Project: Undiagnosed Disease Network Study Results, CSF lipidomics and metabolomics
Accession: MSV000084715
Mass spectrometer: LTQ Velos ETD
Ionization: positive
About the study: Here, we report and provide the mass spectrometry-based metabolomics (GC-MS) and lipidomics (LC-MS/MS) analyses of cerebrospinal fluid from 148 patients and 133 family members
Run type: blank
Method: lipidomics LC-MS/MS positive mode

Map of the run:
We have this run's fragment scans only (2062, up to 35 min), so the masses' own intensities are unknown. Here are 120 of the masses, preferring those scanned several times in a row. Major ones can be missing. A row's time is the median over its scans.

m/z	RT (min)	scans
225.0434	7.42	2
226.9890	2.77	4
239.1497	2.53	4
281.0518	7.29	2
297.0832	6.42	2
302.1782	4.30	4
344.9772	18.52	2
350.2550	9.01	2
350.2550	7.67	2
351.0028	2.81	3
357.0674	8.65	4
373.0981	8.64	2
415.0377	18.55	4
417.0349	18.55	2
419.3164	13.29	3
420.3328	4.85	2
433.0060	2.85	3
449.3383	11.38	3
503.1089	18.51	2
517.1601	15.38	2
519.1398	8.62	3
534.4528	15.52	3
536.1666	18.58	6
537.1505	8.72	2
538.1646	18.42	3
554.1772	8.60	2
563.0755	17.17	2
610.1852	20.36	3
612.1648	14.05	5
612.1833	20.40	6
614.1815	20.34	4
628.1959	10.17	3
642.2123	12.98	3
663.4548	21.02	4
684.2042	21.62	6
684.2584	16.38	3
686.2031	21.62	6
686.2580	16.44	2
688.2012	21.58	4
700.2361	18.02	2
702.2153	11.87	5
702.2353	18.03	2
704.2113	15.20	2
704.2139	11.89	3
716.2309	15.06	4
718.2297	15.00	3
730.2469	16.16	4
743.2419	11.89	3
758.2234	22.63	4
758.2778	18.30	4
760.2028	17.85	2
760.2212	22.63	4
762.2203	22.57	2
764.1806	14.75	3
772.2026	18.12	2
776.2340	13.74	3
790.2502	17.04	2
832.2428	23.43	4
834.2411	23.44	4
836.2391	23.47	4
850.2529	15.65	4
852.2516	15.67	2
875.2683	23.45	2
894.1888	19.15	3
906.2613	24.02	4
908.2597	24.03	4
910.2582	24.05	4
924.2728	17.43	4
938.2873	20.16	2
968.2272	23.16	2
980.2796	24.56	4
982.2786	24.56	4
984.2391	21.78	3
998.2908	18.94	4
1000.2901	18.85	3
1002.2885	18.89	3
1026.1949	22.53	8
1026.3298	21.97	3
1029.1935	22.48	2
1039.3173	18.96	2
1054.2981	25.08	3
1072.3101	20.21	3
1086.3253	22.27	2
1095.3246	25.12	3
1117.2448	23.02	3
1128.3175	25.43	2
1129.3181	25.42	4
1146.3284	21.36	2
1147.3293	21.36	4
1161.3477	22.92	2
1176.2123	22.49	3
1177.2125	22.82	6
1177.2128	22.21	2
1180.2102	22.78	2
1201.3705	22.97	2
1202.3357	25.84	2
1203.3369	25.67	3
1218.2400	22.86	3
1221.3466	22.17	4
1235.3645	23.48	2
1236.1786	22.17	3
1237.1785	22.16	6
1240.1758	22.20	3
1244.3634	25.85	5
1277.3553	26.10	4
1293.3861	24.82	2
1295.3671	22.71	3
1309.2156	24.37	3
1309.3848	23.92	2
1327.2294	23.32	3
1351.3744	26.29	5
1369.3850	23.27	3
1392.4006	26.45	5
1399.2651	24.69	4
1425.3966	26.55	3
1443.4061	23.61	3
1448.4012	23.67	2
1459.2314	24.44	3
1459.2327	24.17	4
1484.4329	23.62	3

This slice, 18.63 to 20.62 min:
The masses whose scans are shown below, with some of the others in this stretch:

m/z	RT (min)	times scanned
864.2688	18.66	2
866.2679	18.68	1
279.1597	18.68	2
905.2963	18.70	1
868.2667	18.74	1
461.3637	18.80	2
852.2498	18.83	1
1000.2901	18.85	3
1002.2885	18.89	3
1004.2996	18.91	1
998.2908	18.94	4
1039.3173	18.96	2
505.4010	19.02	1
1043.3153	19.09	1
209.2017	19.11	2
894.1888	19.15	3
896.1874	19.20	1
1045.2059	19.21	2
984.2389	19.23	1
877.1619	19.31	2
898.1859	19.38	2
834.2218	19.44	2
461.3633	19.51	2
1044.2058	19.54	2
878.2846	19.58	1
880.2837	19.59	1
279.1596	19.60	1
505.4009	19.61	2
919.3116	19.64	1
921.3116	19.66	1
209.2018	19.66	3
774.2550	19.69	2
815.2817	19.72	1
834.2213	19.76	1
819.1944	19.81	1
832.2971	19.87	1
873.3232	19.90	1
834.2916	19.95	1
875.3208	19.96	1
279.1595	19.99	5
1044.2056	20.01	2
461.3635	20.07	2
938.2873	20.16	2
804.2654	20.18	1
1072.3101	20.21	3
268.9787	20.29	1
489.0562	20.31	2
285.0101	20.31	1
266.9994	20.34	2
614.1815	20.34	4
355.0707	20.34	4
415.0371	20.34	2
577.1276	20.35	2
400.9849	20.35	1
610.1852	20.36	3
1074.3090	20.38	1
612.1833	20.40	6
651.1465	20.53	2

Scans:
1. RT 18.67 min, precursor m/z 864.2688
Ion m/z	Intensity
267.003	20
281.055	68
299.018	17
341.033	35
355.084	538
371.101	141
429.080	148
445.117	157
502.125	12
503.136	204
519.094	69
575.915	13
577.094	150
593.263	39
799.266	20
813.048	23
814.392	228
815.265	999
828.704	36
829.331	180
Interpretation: Likely siloxane background ion. A better scan would help confirm this.

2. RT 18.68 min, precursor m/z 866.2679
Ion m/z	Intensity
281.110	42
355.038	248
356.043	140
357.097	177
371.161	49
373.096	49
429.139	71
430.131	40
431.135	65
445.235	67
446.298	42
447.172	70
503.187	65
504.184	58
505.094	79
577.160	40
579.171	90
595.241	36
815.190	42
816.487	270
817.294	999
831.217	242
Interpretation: Likely siloxane background ion. A better scan would help confirm this.

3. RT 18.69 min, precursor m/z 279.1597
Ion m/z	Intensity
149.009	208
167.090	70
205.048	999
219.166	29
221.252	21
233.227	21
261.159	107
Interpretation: The ion is C16H23O4+. A better scan would help confirm this. Much of the strong signal is not assigned to this ion.

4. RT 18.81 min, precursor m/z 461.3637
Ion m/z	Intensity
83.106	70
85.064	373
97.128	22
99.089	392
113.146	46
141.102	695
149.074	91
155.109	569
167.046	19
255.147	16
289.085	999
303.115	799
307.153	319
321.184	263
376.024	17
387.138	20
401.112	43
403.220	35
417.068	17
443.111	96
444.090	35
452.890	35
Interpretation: The ion is C29H49O4+. A better scan would help confirm this. Much of the strong signal is not assigned to this ion.

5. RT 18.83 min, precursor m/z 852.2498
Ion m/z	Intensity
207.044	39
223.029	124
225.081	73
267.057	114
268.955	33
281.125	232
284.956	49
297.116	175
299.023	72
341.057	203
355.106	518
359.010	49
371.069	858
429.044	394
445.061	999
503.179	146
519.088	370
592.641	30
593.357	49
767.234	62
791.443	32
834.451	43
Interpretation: Likely siloxane background ion. A better scan would help confirm this.

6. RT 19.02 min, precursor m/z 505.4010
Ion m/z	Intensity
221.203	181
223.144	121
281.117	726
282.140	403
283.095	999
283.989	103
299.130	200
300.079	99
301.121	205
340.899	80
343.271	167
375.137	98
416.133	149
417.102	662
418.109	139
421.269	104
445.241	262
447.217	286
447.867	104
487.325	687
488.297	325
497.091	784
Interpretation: Tentative composition C30H53N2O4+. A better scan would help confirm this. Much of the strong signal is not assigned to this ion.

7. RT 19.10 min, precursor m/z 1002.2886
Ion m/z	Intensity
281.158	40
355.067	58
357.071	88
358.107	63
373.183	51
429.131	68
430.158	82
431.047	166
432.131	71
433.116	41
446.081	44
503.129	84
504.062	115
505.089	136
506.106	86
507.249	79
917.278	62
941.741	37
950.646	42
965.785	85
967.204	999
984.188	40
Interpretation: Likely siloxane background ion. A better scan would help confirm this.

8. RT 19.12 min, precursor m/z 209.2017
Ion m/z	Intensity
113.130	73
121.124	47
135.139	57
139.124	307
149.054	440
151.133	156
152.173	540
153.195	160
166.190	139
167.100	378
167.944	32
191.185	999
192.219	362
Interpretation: The ion is C13H25N2+. A better scan would help confirm this.

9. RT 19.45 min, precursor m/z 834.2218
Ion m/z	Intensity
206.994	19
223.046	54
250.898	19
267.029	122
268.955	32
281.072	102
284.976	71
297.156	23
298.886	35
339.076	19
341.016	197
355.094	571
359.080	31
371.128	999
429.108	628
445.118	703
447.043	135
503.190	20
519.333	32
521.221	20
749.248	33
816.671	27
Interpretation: Likely siloxane background ion. A better scan would help confirm this.

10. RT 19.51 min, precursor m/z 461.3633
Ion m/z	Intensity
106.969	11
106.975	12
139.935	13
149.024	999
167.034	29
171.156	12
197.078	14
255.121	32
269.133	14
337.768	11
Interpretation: C29H49O4+; most likely C29H48O4 as [M+H]+. No structure assigned. Likely class: Benzene and substituted derivatives.
Annotated peaks:
- 149.024 C8H5O3+
Chance of each structure for C29H48O4 [M+H]+:
- 23% 1-O-decyl 2-O-undecyl benzene-1,2-dicarboxylate, CCCCCCCCCCCOC(=O)c1ccccc1C(=O)OCCCCCCCCCC
- 11% 2-henicosoxycarbonylbenzoic acid, CCCCCCCCCCCCCCCCCCCCCOC(=O)c1ccccc1C(=O)O
- 66% none of these

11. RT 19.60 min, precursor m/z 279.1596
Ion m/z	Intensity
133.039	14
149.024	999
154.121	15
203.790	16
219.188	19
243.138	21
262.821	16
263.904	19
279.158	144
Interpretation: C16H23O4+; most likely C16H22O4 as [M+H]+. No structure assigned.
Annotated peaks:
- 149.024 C8H5O3+
- 279.158 precursor
Chance of each structure for C16H22O4 [M+H]+:
- 15% Dibutyl phthalate, CCCCOC(=O)c1ccccc1C(=O)OCCCC
- 7% Diisobutyl phthalate, CC(C)COC(=O)c1ccccc1C(=O)OCC(C)C
- 6% Octyl hydrogen phthalate, CCCCCCCCOC(=O)c1ccccc1C(=O)O
- 72% none of these

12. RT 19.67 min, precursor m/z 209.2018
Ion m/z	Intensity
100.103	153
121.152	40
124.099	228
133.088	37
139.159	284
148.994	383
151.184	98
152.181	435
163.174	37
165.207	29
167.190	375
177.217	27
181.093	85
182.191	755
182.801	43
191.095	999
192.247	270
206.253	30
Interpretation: The ion is C13H25N2+. A better scan would help confirm this.

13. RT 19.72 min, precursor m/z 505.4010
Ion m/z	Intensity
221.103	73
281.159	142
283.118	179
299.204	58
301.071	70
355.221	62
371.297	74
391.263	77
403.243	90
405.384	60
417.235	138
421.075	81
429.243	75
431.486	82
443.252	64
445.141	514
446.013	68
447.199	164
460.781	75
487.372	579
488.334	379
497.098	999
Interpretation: Tentative composition C30H53N2O4+. A better scan would help confirm this.

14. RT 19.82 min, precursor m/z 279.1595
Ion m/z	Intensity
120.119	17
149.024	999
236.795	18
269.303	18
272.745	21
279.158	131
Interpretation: C16H23O4+; most likely C16H22O4 as [M+H]+. No structure assigned. Likely class: Benzene and substituted derivatives.
Annotated peaks:
- 149.024 C8H5O3+
- 279.158 precursor
Chance of each structure for C16H22O4 [M+H]+:
- 25% Octyl hydrogen phthalate, CCCCCCCCOC(=O)c1ccccc1C(=O)O
- 5% Diisobutyl phthalate, CC(C)COC(=O)c1ccccc1C(=O)OCC(C)C
- 5% Dibutyl phthalate, CCCCOC(=O)c1ccccc1C(=O)OCCCC
- 65% none of these

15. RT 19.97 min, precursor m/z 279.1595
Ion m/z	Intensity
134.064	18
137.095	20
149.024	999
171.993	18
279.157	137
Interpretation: C16H23O4+; most likely C16H22O4 as [M+H]+. No structure assigned. Likely class: Benzene and substituted derivatives.
Annotated peaks:
- 149.024 C8H5O3+
- 279.157 precursor
Chance of each structure for C16H22O4 [M+H]+:
- 26% Dibutyl phthalate, CCCCOC(=O)c1ccccc1C(=O)OCCCC
- 5% Octyl hydrogen phthalate, CCCCCCCCOC(=O)c1ccccc1C(=O)O
- 4% Diisobutyl phthalate, CC(C)COC(=O)c1ccccc1C(=O)OCC(C)C
- 65% none of these

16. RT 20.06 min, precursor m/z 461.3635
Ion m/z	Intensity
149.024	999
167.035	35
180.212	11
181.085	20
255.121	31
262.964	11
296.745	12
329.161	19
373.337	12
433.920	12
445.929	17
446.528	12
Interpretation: C29H49O4+; most likely C29H48O4 as [M+H]+. No structure assigned. Likely class: Benzene and substituted derivatives.
Annotated peaks:
- 149.024 C8H5O3+
Chance of each structure for C29H48O4 [M+H]+:
- 23% 1-O-decyl 2-O-undecyl benzene-1,2-dicarboxylate, CCCCCCCCCCCOC(=O)c1ccccc1C(=O)OCCCCCCCCCC
- 11% 2-henicosoxycarbonylbenzoic acid, CCCCCCCCCCCCCCCCCCCCCOC(=O)c1ccccc1C(=O)O
- 66% none of these

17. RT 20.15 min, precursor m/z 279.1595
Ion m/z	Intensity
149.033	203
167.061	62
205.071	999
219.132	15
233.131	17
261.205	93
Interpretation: The ion is C16H23O4+. A better scan would help confirm this. Much of the strong signal is not assigned to this ion.

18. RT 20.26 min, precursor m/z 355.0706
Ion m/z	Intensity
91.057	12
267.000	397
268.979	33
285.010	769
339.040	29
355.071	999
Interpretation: Likely siloxane background ion.

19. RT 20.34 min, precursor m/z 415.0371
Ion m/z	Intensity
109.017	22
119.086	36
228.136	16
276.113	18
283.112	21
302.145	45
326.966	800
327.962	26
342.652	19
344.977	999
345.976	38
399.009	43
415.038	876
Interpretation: Likely inorganic or metal-containing ion.

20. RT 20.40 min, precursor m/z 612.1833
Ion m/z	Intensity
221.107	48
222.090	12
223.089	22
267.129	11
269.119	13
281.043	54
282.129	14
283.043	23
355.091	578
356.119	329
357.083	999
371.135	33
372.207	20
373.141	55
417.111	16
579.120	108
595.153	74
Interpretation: Likely siloxane background ion. A better scan would help confirm this.

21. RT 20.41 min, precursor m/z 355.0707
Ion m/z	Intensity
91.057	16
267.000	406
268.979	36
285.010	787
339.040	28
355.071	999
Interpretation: Likely siloxane background ion.

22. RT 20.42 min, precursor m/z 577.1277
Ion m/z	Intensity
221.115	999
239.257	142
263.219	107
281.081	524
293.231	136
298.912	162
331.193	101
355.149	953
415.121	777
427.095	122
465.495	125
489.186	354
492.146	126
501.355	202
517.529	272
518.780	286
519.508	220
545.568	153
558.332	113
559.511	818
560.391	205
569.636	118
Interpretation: Likely siloxane background ion. A better scan would help confirm this.

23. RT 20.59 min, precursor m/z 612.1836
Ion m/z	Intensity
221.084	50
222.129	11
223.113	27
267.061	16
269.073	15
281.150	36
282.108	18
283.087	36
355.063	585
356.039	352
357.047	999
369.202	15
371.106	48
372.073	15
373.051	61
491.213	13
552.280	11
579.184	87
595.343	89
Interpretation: Likely siloxane background ion. A better scan would help confirm this.

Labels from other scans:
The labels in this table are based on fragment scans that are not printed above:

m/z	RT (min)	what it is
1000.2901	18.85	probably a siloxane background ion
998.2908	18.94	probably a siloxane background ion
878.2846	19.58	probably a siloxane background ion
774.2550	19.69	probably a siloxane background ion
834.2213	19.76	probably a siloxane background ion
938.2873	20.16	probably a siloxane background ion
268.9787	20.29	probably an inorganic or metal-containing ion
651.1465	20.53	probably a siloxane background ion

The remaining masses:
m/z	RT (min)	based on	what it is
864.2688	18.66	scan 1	probably a siloxane background ion
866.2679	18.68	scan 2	probably a siloxane background ion
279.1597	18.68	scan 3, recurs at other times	probably C16H23O4+ (the spectrum may be mixed) (perhaps background, or a peak's tail)
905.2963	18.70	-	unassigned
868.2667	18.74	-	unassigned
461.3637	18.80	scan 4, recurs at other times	probably C29H49O4+ (the spectrum may be mixed) (perhaps background, or a peak's tail)
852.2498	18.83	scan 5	probably a siloxane background ion
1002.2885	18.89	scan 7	probably a siloxane background ion
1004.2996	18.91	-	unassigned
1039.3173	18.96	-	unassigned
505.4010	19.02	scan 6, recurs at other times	tentatively C30H53N2O4+ (the spectrum may be mixed) (perhaps background, or a peak's tail)
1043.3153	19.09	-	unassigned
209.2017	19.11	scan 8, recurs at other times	probably C13H25N2+ (perhaps background, or a peak's tail)
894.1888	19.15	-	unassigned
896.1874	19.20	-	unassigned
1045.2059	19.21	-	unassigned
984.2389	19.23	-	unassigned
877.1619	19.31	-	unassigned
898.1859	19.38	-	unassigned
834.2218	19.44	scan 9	probably a siloxane background ion
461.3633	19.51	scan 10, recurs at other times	probably C29H48O4 [M+H]+ (perhaps background, or a peak's tail)
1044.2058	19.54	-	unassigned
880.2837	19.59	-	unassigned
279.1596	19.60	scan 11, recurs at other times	probably C16H22O4 [M+H]+ (perhaps background, or a peak's tail)
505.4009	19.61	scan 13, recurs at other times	tentatively C30H53N2O4+ (perhaps background, or a peak's tail)
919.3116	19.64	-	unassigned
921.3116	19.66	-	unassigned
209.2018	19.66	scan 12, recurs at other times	probably C13H25N2+ (perhaps background, or a peak's tail)
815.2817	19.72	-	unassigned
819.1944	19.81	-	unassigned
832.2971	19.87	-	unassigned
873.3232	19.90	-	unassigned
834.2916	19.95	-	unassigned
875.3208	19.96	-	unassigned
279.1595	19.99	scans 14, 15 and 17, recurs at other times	probably C16H22O4 [M+H]+ (perhaps background, or a peak's tail)
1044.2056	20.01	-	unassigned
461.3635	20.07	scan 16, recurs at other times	probably C29H48O4 [M+H]+ (perhaps background, or a peak's tail)
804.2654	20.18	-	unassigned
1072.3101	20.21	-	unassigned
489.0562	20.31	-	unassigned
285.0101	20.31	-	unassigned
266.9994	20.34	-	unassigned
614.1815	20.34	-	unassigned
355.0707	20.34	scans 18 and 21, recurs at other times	probably a siloxane background ion (perhaps background, or a peak's tail)
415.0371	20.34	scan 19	probably an inorganic or metal-containing ion
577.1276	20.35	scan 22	probably a siloxane background ion
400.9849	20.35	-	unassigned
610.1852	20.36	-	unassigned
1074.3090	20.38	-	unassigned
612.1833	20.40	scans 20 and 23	probably a siloxane background ion